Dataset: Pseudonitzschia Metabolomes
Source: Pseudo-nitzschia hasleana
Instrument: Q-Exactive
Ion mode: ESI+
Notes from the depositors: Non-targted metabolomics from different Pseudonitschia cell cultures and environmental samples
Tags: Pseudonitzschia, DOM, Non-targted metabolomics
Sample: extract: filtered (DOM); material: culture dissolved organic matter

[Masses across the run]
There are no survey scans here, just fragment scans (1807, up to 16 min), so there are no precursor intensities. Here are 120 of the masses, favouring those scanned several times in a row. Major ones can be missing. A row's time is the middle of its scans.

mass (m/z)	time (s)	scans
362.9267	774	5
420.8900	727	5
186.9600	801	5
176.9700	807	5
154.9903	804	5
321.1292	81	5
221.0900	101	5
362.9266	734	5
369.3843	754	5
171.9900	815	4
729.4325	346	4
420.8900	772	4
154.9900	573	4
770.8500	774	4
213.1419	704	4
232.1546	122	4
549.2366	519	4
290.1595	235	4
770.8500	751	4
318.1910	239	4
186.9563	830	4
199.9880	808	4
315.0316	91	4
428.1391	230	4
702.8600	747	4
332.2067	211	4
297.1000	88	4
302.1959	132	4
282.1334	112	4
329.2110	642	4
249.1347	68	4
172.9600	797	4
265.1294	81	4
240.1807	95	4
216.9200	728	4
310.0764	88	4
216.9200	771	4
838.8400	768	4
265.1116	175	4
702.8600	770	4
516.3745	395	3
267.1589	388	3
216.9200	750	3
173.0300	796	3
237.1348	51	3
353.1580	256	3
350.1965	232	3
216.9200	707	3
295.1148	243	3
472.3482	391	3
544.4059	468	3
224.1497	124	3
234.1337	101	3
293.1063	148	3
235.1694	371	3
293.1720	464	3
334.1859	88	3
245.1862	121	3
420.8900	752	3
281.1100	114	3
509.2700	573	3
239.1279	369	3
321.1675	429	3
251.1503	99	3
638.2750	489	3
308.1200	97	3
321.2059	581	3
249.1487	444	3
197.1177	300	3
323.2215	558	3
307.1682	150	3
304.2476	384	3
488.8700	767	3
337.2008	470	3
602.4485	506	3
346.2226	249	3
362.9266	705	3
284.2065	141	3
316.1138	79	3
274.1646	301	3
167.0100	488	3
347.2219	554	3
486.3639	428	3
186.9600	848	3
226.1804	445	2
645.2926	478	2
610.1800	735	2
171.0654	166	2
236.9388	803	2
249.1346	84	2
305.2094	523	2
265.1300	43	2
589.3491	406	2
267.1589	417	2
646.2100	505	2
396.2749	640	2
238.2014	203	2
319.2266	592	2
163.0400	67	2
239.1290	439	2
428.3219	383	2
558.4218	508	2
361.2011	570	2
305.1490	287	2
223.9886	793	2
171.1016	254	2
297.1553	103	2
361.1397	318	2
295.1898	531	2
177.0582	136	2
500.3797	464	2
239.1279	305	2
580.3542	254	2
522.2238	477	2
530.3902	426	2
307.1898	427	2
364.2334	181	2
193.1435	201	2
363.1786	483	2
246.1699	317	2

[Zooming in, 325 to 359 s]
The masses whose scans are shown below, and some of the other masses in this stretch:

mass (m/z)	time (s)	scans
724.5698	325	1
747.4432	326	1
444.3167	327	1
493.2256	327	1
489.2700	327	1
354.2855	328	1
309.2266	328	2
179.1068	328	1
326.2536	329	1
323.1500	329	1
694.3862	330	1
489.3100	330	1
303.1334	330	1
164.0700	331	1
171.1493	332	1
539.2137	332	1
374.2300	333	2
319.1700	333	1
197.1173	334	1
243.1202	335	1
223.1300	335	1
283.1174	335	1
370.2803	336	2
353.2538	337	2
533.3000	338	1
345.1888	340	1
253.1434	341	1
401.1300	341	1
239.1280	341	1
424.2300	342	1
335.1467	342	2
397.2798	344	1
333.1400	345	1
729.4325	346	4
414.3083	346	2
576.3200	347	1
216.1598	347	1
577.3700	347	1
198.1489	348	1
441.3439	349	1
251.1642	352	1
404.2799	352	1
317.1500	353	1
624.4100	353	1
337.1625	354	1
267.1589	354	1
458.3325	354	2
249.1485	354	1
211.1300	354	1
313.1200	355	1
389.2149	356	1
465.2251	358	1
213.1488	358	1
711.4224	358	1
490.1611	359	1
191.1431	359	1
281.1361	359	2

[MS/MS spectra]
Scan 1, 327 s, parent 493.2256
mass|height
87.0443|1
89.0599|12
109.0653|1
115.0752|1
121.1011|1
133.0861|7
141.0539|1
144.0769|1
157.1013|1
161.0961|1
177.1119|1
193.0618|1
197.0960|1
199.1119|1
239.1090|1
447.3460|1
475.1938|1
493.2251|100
Ion C20H38NaO12+, likely [M+Na]+ of C20H38O12; structure open. (p = 0.88). Class: Carboxylic acids and derivatives. Another ion of the same compound would help confirm this.
Assigned peaks:
- 87.0443 = C4H7O2+
- 89.0599 = C4H9O2+
- 109.0653 = C7H9O+
- 115.0752 = C6H11O2+
- 121.1011 = C9H13+
- 133.0861 = C6H13O3+
- 141.0539 = C7H9O3+
- 157.1013 = C12H13+
- 161.0961 = C11H13O+
- 177.1119 = C8H17O4+
- 197.0960 = C14H13O+
- 199.1119 = C14H15O+
- 493.2251 = C20H38NaO12+ (precursor)

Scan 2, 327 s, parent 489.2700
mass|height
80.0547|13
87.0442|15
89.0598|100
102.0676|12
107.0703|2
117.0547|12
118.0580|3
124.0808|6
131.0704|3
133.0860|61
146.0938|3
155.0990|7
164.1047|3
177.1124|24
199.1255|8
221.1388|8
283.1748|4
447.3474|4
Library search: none. Tentative formulas, best first: C24H41O10+ 0.42. Fragments with one fitting formula: 133.0860 C6H13O3+, 117.0547 C5H9O3+, 89.0598 C4H9O2+, 87.0442 C4H7O2+. Possible markers: 133.0860 (polyethylene glycol unit), 89.0598 (polyethylene glycol unit).

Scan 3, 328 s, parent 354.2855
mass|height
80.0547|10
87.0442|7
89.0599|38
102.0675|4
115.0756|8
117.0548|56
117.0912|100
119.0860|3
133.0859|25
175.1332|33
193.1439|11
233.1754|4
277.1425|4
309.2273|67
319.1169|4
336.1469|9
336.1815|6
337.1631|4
Ion formula probably C17H40NO6+. (p = 0.59).
Assigned peaks:
- 87.0442 = C4H7O2+
- 89.0599 = C4H9O2+
- 115.0756 = C6H11O2+
- 117.0548 = C5H9O3+
- 117.0912 = C6H13O2+
- 133.0859 = C6H13O3+
- 175.1332 = C9H19O3+
- 193.1439 = C9H21O4+ (loss of C8H19NO2)
- 309.2273 = C15H33O6+ (loss of C2H7N)

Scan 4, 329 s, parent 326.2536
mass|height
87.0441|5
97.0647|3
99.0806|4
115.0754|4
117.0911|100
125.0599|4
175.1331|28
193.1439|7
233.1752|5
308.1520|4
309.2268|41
[M+NH4]+ of C15H32O6; a weak lead is PPG (5), CC(O)COC(C)COC(C)COC(C)COC(C)CO or something close to it. (p = 0.56).
Assigned peaks:
- 87.0441 = C4H7O2+
- 117.0911 = C6H13O2+
- 175.1331 = C9H19O3+
- 193.1439 = C9H21O4+ (loss of C6H15NO2)
- 233.1752 = C12H25O4+
- 309.2268 = C15H33O6+ (loss of NH3)
Structure candidates for C15H32O6 [M+NH4]+, most likely first:
- 33% PPG (5), CC(O)COC(C)COC(C)COC(C)COC(C)CO
- 22% OCCCOCCCOCCCOCCCOCCCO
- 6% CC(O)COCC(C)OCC(C)OCC(C)OCC(C)O (in silico)
- 4% CC(O)COC(C)COCC(C)OCC(C)OCC(C)O
- 3% CC(O)COCC(C)OC(C)COCC(C)OC(C)CO
- 32% other

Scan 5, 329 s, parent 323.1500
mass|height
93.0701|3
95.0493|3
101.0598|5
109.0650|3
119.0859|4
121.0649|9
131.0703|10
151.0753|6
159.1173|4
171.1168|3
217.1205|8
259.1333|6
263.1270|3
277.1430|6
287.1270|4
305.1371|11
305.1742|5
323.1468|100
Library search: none. No formula scored well. Mass differences fit CH2O2 + H2O to 259.1333. Fragments with one fitting formula: 171.1168 C13H15+, 159.1173 C12H15+, 131.0703 C6H11O3+, 121.0649 C8H9O+, 119.0859 C9H11+, 109.0650 C7H9O+, 101.0598 C5H9O2+, 95.0493 C6H7O+, 93.0701 C7H9+.

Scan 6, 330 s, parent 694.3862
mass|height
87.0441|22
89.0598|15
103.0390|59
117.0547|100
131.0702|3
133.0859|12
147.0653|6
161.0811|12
[M+NH4]+ of C29H56O17; best candidate, uncertain: COC(=O)COCCOCCOCCOCCOCCOCCOCCOCCOCCOCCOCCOCCOCC(=O)O. (p = 0.62).
Assigned peaks:
- 87.0441 = C4H7O2+
- 89.0598 = C4H9O2+
- 103.0390 = C4H7O3+
- 117.0547 = C5H9O3+
- 133.0859 = C6H13O3+
- 147.0653 = C6H11O4+
- 161.0811 = C7H13O4+
Structure candidates for C29H56O17 [M+NH4]+, most likely first:
- 62% COC(=O)COCCOCCOCCOCCOCCOCCOCCOCCOCCOCCOCCOCCOCC(=O)O
- 38% other

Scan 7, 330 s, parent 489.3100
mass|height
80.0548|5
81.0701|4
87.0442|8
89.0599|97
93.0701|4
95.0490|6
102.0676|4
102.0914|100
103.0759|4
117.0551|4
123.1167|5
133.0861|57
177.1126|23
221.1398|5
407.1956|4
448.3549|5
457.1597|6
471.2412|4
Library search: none. No formula scored well. Fragments with one fitting formula: 133.0861 C6H13O3+, 102.0914 C5H12NO+, 95.0490 C6H7O+, 89.0599 C4H9O2+, 87.0442 C4H7O2+. Possible markers: 133.0861 (polyethylene glycol unit), 89.0599 (polyethylene glycol unit).

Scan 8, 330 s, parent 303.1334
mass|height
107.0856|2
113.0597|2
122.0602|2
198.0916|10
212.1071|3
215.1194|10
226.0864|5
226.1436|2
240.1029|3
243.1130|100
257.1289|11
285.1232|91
Ion C16H19N2O4+, likely [M+H]+ of C16H18N2O4; structure open. (p = 0.92).
Assigned peaks:
- 198.0916 = C13H12NO+ (loss of C3H7NO3)
- 226.0864 = C14H12NO2+ (loss of C2H7NO2)
- 243.1130 = C14H15N2O2+ (loss of C2H4O2)
- 257.1289 = C15H17N2O2+ (loss of CH2O2)
- 285.1232 = C16H17N2O3+ (loss of H2O)

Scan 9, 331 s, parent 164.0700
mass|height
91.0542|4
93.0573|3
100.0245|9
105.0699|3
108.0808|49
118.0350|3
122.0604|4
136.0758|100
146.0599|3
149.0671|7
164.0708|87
Ion formula C9H10NO2+; adduct and structure open. (p = 0.99).
Assigned peaks:
- 108.0808 = C7H10N+ (loss of C2O2)
- 136.0758 = C8H10NO+ (loss of CO)
- 164.0708 = C9H10NO2+ (precursor)

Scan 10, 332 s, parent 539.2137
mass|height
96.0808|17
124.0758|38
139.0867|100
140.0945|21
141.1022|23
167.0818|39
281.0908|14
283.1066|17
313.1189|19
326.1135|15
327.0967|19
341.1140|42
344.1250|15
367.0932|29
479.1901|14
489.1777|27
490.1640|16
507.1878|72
Ion C27H31N4O8+, likely [M+H]+ of C27H30N4O8; structure open. (p = 0.75).
Assigned peaks:
- 96.0808 = C6H10N+
- 124.0758 = C7H10NO+
- 139.0867 = C7H11N2O+
- 141.1022 = C7H13N2O+
- 167.0818 = C8H11N2O2+
- 313.1189 = C17H17N2O4+
- 326.1135 = C17H16N3O4+
- 341.1140 = C18H17N2O5+ (loss of C9H14N2O3)
- 344.1250 = C17H18N3O5+ (loss of C10H13NO3)
- 367.0932 = C19H15N2O6+ (loss of C8H16N2O2)
- 489.1777 = C26H25N4O6+
- 507.1878 = C26H27N4O7+ (loss of CH4O)

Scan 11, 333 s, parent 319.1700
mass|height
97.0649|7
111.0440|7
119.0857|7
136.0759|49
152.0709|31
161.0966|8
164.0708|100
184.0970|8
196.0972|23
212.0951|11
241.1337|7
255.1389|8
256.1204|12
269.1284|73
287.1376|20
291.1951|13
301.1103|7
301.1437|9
Reads as calcium adduct ion (CaC16H27N2O2+). (p = 0.51)

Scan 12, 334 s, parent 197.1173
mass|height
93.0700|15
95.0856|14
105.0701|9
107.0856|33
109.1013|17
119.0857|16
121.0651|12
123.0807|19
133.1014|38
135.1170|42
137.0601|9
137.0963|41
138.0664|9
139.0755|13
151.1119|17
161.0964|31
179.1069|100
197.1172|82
[M+H]+ of C11H16O3; best candidate, uncertain: Loliolide, CC1(C)CC(O)CC2(C)OC(=O)C=C12. (p = 0.66).
Assigned peaks:
- 93.0700 = C7H9+ (loss of C4H8O3)
- 95.0856 = C7H11+ (loss of C4H6O3)
- 105.0701 = C8H9+ (loss of C3H8O3)
- 107.0856 = C8H11+ (loss of C3H6O3)
- 109.1013 = C8H13+ (loss of C3H4O3)
- 119.0857 = C9H11+ (loss of C2H6O3)
- 121.0651 = C8H9O+ (loss of C3H8O2)
- 123.0807 = C8H11O+ (loss of C3H6O2)
- 133.1014 = C10H13+ (loss of CH2O2 + H2O)
- 135.1170 = C10H15+ (loss of CH2O3)
- 137.0601 = C8H9O2+ (loss of C3H8O)
- 137.0963 = C9H13O+ (loss of C2H4O2)
- 139.0755 = C8H11O2+ (loss of C3H6O)
- 151.1119 = C10H15O+ (loss of CH2O2)
- 161.0964 = C11H13O+ (loss of 2 H2O)
- 179.1069 = C11H15O2+ (loss of H2O)
- 197.1172 = C11H17O3+ (precursor)
Structure candidates for C11H16O3 [M+H]+, most likely first:
- 66% Loliolide, CC1(C)CC(O)CC2(C)OC(=O)C=C12
- 34% other

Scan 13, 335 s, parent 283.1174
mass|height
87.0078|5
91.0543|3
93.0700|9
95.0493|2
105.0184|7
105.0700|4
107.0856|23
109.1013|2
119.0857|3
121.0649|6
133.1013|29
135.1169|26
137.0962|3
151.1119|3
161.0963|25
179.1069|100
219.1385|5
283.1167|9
Ion C14H19O6+, likely [M+H]+ of C14H18O6; structure open. (p = 0.84).
Assigned peaks:
- 87.0078 = C3H3O3+ (loss of C11H16O3)
- 93.0700 = C7H9+ (loss of C7H10O6)
- 105.0184 = C3H5O4+ (loss of C11H14O2)
- 105.0700 = C8H9+ (loss of C6H10O6)
- 107.0856 = C8H11+ (loss of C6H8O6)
- 121.0649 = C8H9O+ (loss of C6H10O5)
- 133.1013 = C10H13+ (loss of C4H6O6)
- 135.1169 = C10H15+ (loss of C4H4O6)
- 161.0963 = C11H13O+ (loss of C3H6O5)
- 179.1069 = C11H15O2+ (loss of C3H4O4)
- 283.1167 = C14H19O6+ (precursor)

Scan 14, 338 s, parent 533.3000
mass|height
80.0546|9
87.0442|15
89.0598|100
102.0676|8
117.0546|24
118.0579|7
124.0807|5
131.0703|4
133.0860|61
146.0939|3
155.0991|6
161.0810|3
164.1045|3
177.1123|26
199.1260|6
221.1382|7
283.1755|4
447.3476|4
[M+NH4]+ of C22H42O13; a weak lead is COC(=O)COCCOCCOCCOCCOCCOCCOCCOCCOCC(=O)OC or something close to it. What was isolated is the M+1 isotope of that ion. (p = 0.51)

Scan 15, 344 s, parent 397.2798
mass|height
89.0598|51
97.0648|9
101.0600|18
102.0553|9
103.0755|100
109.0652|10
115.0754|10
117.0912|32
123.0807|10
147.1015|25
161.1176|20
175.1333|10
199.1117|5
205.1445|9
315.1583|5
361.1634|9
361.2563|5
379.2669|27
Ion formula C19H41O8+; adduct and structure open. (p = 0.99). Class: Organooxygen compounds.
Assigned peaks:
- 89.0598 = C4H9O2+
- 97.0648 = C6H9O+
- 101.0600 = C5H9O2+
- 103.0755 = C5H11O2+
- 109.0652 = C7H9O+
- 115.0754 = C6H11O2+
- 117.0912 = C6H13O2+
- 123.0807 = C8H11O+
- 147.1015 = C7H15O3+
- 161.1176 = C8H17O3+
- 175.1333 = C9H19O3+
- 199.1117 = C14H15O+
- 205.1445 = C10H21O4+ (loss of C9H20O4)

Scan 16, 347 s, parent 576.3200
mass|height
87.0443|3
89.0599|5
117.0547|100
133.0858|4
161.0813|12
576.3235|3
Ion C24H50NO14+, likely [M+NH4]+ of C24H46O14; structure open. (p = 0.98). Class: Carboxylic acids and derivatives.
Assigned peaks:
- 89.0599 = C4H9O2+
- 117.0547 = C5H9O3+
- 133.0858 = C6H13O3+
- 161.0813 = C7H13O4+
- 576.3235 = C24H50NO14+ (precursor)
Structure candidates for C24H46O14 [M+NH4]+, most likely first:
- 24% O=C(O)CCOCCOCCOCCOCCOCCOCCOCCOCCOCCOCCC(=O)O
- 22% COC(=O)COCCOCCOCCOCCOCCOCCOCCOCCOCCOCC(=O)OC
- 54% other

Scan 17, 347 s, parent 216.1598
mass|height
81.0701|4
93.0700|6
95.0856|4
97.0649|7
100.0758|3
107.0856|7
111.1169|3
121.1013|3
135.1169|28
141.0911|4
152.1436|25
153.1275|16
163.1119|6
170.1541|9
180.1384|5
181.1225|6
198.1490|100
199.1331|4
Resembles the [M+H]+ spectrum of a known compound (CCCC(C)CC(CN)CC(=O)O, m/z 188.1645); the precursor differs by +CO. That gives C11H21NO3 ([M+H]+). Treat the relationship as a lead only.
Assigned peaks:
- 81.0701 = C6H9+ (loss of C5H13NO3)
- 93.0700 = C7H9+
- 95.0856 = C7H11+ (loss of C4H11NO3)
- 97.0649 = C6H9O+ (loss of C5H13NO2)
- 100.0758 = C5H10NO+ (loss of C6H12O2)
- 107.0856 = C8H11+
- 111.1169 = C8H15+ (loss of C3H7NO3)
- 135.1169 = C10H15+
- 152.1436 = C10H18N+ (loss of CH2O2 + H2O)
- 153.1275 = C10H17O+ (loss of CH5NO2)
- 163.1119 = C11H15O+ (loss of 2 H2O + NH3)
- 170.1541 = C10H20NO+ (loss of CH2O2)
- 180.1384 = C11H18NO+ (loss of 2 H2O)
- 181.1225 = C11H17O2+ (loss of H2O + NH3)
- 198.1490 = C11H20NO2+ (loss of H2O)
- 199.1331 = C11H19O3+ (loss of NH3)

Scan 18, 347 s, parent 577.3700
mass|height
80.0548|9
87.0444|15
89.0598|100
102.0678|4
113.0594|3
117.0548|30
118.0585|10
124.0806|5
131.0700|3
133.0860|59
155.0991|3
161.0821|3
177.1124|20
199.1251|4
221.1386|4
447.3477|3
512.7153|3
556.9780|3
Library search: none. No formula scored well. Fragments with one fitting formula: 133.0860 C6H13O3+, 117.0548 C5H9O3+, 89.0598 C4H9O2+, 87.0444 C4H7O2+. Possible markers: 133.0860 (polyethylene glycol unit), 89.0598 (polyethylene glycol unit).

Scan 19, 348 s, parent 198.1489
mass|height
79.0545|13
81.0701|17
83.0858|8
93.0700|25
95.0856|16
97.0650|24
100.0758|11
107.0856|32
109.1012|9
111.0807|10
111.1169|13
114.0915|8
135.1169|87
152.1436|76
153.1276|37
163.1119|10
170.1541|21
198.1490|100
Elutes with scan 17, and the two masses fit one molecule, C11H21NO3, as [M+H]+ there and [M+H-H2O]+ here. So this ion is probably C11H20NO2+.
Assigned peaks:
- 79.0545 = C6H7+ (loss of C5H13NO2)
- 81.0701 = C6H9+ (loss of C5H11NO2)
- 83.0858 = C6H11+ (loss of C5H9NO2)
- 93.0700 = C7H9+ (loss of C4H11NO2)
- 95.0856 = C7H11+ (loss of C4H9NO2)
- 97.0650 = C6H9O+ (loss of C5H11NO)
- 100.0758 = C5H10NO+ (loss of C6H10O)
- 107.0856 = C8H11+ (loss of C3H9NO2)
- 109.1012 = C8H13+ (loss of C3H7NO2)
- 111.0807 = C7H11O+ (loss of C4H9NO)
- 111.1169 = C8H15+ (loss of C3H5NO2)
- 114.0915 = C6H12NO+ (loss of C5H8O)
- 135.1169 = C10H15+ (loss of CH5NO2)
- 152.1436 = C10H18N+ (loss of CH2O2)
- 153.1276 = C10H17O+ (loss of CH3NO)
- 163.1119 = C11H15O+ (loss of H2O + NH3)
- 170.1541 = C10H20NO+ (loss of CO)
- 198.1490 = C11H20NO2+ (precursor)

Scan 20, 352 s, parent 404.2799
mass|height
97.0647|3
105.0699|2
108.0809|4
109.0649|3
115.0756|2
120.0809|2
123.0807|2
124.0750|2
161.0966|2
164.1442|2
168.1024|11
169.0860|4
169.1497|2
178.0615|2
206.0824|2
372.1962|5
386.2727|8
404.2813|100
Ion formula probably C24H38NO4+. (p = 0.81).
Assigned peaks:
- 97.0647 = C6H9O+
- 105.0699 = C8H9+
- 108.0809 = C7H10N+
- 109.0649 = C7H9O+
- 115.0756 = C6H11O2+
- 120.0809 = C8H10N+
- 123.0807 = C8H11O+
- 124.0750 = C7H10NO+
- 161.0966 = C11H13O+
- 164.1442 = C11H18N+
- 168.1024 = C9H14NO2+
- 169.0860 = C9H13O3+
- 404.2813 = C24H38NO4+ (precursor)
Structure candidates for C24H37NO4 [M+H]+, most likely first:
- 14% COC1CC(=O)C23C(=O)NC(CC(C)C)C2C(C)C(C)=CC3C=C(C)CCC1O
- 86% other

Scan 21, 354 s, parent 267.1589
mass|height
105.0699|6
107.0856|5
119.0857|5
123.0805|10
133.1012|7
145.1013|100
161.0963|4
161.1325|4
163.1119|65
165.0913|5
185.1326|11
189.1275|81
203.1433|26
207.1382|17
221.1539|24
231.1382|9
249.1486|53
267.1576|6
Ion formula C15H23O4+; adduct and structure open. (p = 1.00).
Assigned peaks:
- 105.0699 = C8H9+ (loss of C7H14O4)
- 107.0856 = C8H11+ (loss of C7H12O4)
- 119.0857 = C9H11+ (loss of C6H12O4)
- 123.0805 = C8H11O+ (loss of C7H12O3)
- 133.1012 = C10H13+ (loss of C5H10O4)
- 145.1013 = C11H13+ (loss of C4H10O4)
- 161.0963 = C11H13O+ (loss of C4H10O3)
- 161.1325 = C12H17+ (loss of C3H6O4)
- 163.1119 = C11H15O+ (loss of C4H8O3)
- 165.0913 = C10H13O2+ (loss of C5H10O2)
- 185.1326 = C14H17+
- 189.1275 = C13H17O+ (loss of C2H6O3)
- 203.1433 = C14H19O+ (loss of CH2O2 + H2O)
- 207.1382 = C13H19O2+ (loss of C2H4O2)
- 221.1539 = C14H21O2+ (loss of CH2O2)
- 231.1382 = C15H19O2+ (loss of 2 H2O)
- 249.1486 = C15H21O3+ (loss of H2O)
- 267.1576 = C15H23O4+ (precursor)

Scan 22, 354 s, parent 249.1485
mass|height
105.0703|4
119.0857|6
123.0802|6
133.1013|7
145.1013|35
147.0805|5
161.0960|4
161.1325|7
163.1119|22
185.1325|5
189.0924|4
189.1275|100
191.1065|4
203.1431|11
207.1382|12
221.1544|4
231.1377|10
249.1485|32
Ion formula C15H21O3+; adduct and structure open. (p = 1.00).
Assigned peaks:
- 105.0703 = C8H9+ (loss of C7H12O3)
- 119.0857 = C9H11+ (loss of C6H10O3)
- 123.0802 = C8H11O+ (loss of C7H10O2)
- 133.1013 = C10H13+ (loss of C5H8O3)
- 145.1013 = C11H13+ (loss of C4H8O3)
- 147.0805 = C10H11O+ (loss of C5H10O2)
- 161.0960 = C11H13O+ (loss of C4H8O2)
- 161.1325 = C12H17+ (loss of C3H4O3)
- 163.1119 = C11H15O+ (loss of C4H6O2)
- 185.1325 = C14H17+ (loss of CH2O2 + H2O)
- 189.1275 = C13H17O+ (loss of C2H4O2)
- 191.1065 = C12H15O2+ (loss of C3H6O)
- 203.1431 = C14H19O+ (loss of CH2O2)
- 207.1382 = C13H19O2+ (loss of C2H2O)
- 221.1544 = C14H21O2+ (loss of CO)
- 231.1377 = C15H19O2+ (loss of H2O)
- 249.1485 = C15H21O3+ (precursor)

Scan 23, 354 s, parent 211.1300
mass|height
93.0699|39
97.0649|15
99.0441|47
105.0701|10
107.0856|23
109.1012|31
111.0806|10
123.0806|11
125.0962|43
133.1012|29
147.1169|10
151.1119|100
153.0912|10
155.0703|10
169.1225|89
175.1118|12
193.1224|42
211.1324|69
Ion formula C12H19O3+; adduct and structure open. (p = 0.92).
Assigned peaks:
- 93.0699 = C7H9+ (loss of C5H10O3)
- 97.0649 = C6H9O+ (loss of C6H10O2)
- 99.0441 = C5H7O2+ (loss of C7H12O)
- 105.0701 = C8H9+ (loss of C4H10O3)
- 107.0856 = C8H11+ (loss of C4H8O3)
- 109.1012 = C8H13+ (loss of C4H6O3)
- 111.0806 = C7H11O+ (loss of C5H8O2)
- 123.0806 = C8H11O+ (loss of C4H8O2)
- 125.0962 = C8H13O+ (loss of C4H6O2)
- 133.1012 = C10H13+ (loss of C2H6O3)
- 147.1169 = C11H15+ (loss of CH2O2 + H2O)
- 151.1119 = C10H15O+ (loss of C2H4O2)
- 153.0912 = C9H13O2+ (loss of C3H6O)
- 155.0703 = C8H11O3+ (loss of C4H8)
- 169.1225 = C10H17O2+ (loss of C2H2O)
- 175.1118 = C12H15O+ (loss of 2 H2O)
- 193.1224 = C12H17O2+ (loss of H2O)
- 211.1324 = C12H19O3+ (precursor)

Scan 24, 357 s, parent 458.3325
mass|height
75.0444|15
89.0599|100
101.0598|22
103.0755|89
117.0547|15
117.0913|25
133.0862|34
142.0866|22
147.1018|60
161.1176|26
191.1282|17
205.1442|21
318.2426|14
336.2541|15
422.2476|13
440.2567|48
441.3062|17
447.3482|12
Ion formula C21H48NO9+; adduct and structure open. (p = 0.98).
Assigned peaks:
- 75.0444 = C3H7O2+
- 89.0599 = C4H9O2+
- 101.0598 = C5H9O2+
- 103.0755 = C5H11O2+
- 117.0547 = C5H9O3+
- 117.0913 = C6H13O2+
- 133.0862 = C6H13O3+
- 147.1018 = C7H15O3+
- 161.1176 = C8H17O3+
- 191.1282 = C9H19O4+
- 205.1442 = C10H21O4+
- 441.3062 = C21H45O9+ (loss of NH3)

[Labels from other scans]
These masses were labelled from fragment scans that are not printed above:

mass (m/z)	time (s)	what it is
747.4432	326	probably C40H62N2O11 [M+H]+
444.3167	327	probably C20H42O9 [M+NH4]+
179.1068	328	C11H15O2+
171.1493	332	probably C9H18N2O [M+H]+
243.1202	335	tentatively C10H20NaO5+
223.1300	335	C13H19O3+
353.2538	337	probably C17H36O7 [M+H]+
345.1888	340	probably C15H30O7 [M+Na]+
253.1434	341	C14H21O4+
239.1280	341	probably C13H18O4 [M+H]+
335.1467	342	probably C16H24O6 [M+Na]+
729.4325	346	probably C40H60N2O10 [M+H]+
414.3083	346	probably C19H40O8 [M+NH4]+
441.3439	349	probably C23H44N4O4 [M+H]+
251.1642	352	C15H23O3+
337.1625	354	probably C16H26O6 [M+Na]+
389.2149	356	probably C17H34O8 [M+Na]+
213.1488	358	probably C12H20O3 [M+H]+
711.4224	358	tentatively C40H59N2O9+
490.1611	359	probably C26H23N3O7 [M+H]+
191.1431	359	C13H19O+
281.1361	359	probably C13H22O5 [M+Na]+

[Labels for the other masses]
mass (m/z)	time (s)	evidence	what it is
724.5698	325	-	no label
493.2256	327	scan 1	probably C20H38O12 [M+Na]+
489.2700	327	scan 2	no label
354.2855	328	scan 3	tentatively C17H40NO6+
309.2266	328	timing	probably [M+H]+ of the molecule that gives 326.2536 (tentatively PPG (5) or an isomer), usually a lab contaminant
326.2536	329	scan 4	tentatively PPG (5) or an isomer, C15H32O6 [M+NH4]+, usually a lab contaminant
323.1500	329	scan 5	no label
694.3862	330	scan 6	tentatively COC(=O)COCCOCCOCCOCCOCCOCCOCCOCCOCCOCCOCCOCCOCC(=O)O, C29H56O17 [M+NH4]+, usually a lab contaminant
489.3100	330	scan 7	no label
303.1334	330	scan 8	probably C16H18N2O4 [M+H]+
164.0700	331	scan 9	C9H10NO2+
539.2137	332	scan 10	probably C27H30N4O8 [M+H]+
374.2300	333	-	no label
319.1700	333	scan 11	probably a calcium adduct ion
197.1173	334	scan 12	tentatively Loliolide, C11H16O3 [M+H]+
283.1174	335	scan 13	probably C14H18O6 [M+H]+
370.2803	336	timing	probably [M+NH4]+ of the molecule that gives 353.2538 (C17H36O7)
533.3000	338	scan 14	perhaps an isotope peak of C22H46NO13+
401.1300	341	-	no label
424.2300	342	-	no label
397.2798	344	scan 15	C19H41O8+
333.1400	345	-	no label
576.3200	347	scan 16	probably C24H46O14 [M+NH4]+
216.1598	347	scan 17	probably C11H21NO3 [M+H]+
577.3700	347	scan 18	no label
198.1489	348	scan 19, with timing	probably [M+H-H2O]+ of the molecule that gives 216.1598 (C11H21NO3)
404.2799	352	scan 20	tentatively C24H38NO4+
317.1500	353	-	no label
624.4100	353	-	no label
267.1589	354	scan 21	C15H23O4+
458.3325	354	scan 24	C21H48NO9+
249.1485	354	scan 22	C15H21O3+
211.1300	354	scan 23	C12H19O3+
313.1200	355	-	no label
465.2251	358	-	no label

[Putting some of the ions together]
- At 329 s, 2 masses probably come from one molecule, tentatively PPG (5) or an isomer (C15H32O6), usually a lab contaminant: 326.2536 [M+NH4]+ and 309.2266 [M+H]+.
- At 337 s, 2 masses probably come from one molecule, C17H36O7: 353.2538 [M+H]+ and 370.2803 [M+NH4]+.
- At 347 s, 2 masses probably come from one molecule, C11H21NO3: 216.1598 [M+H]+ and 198.1489 [M+H-H2O]+.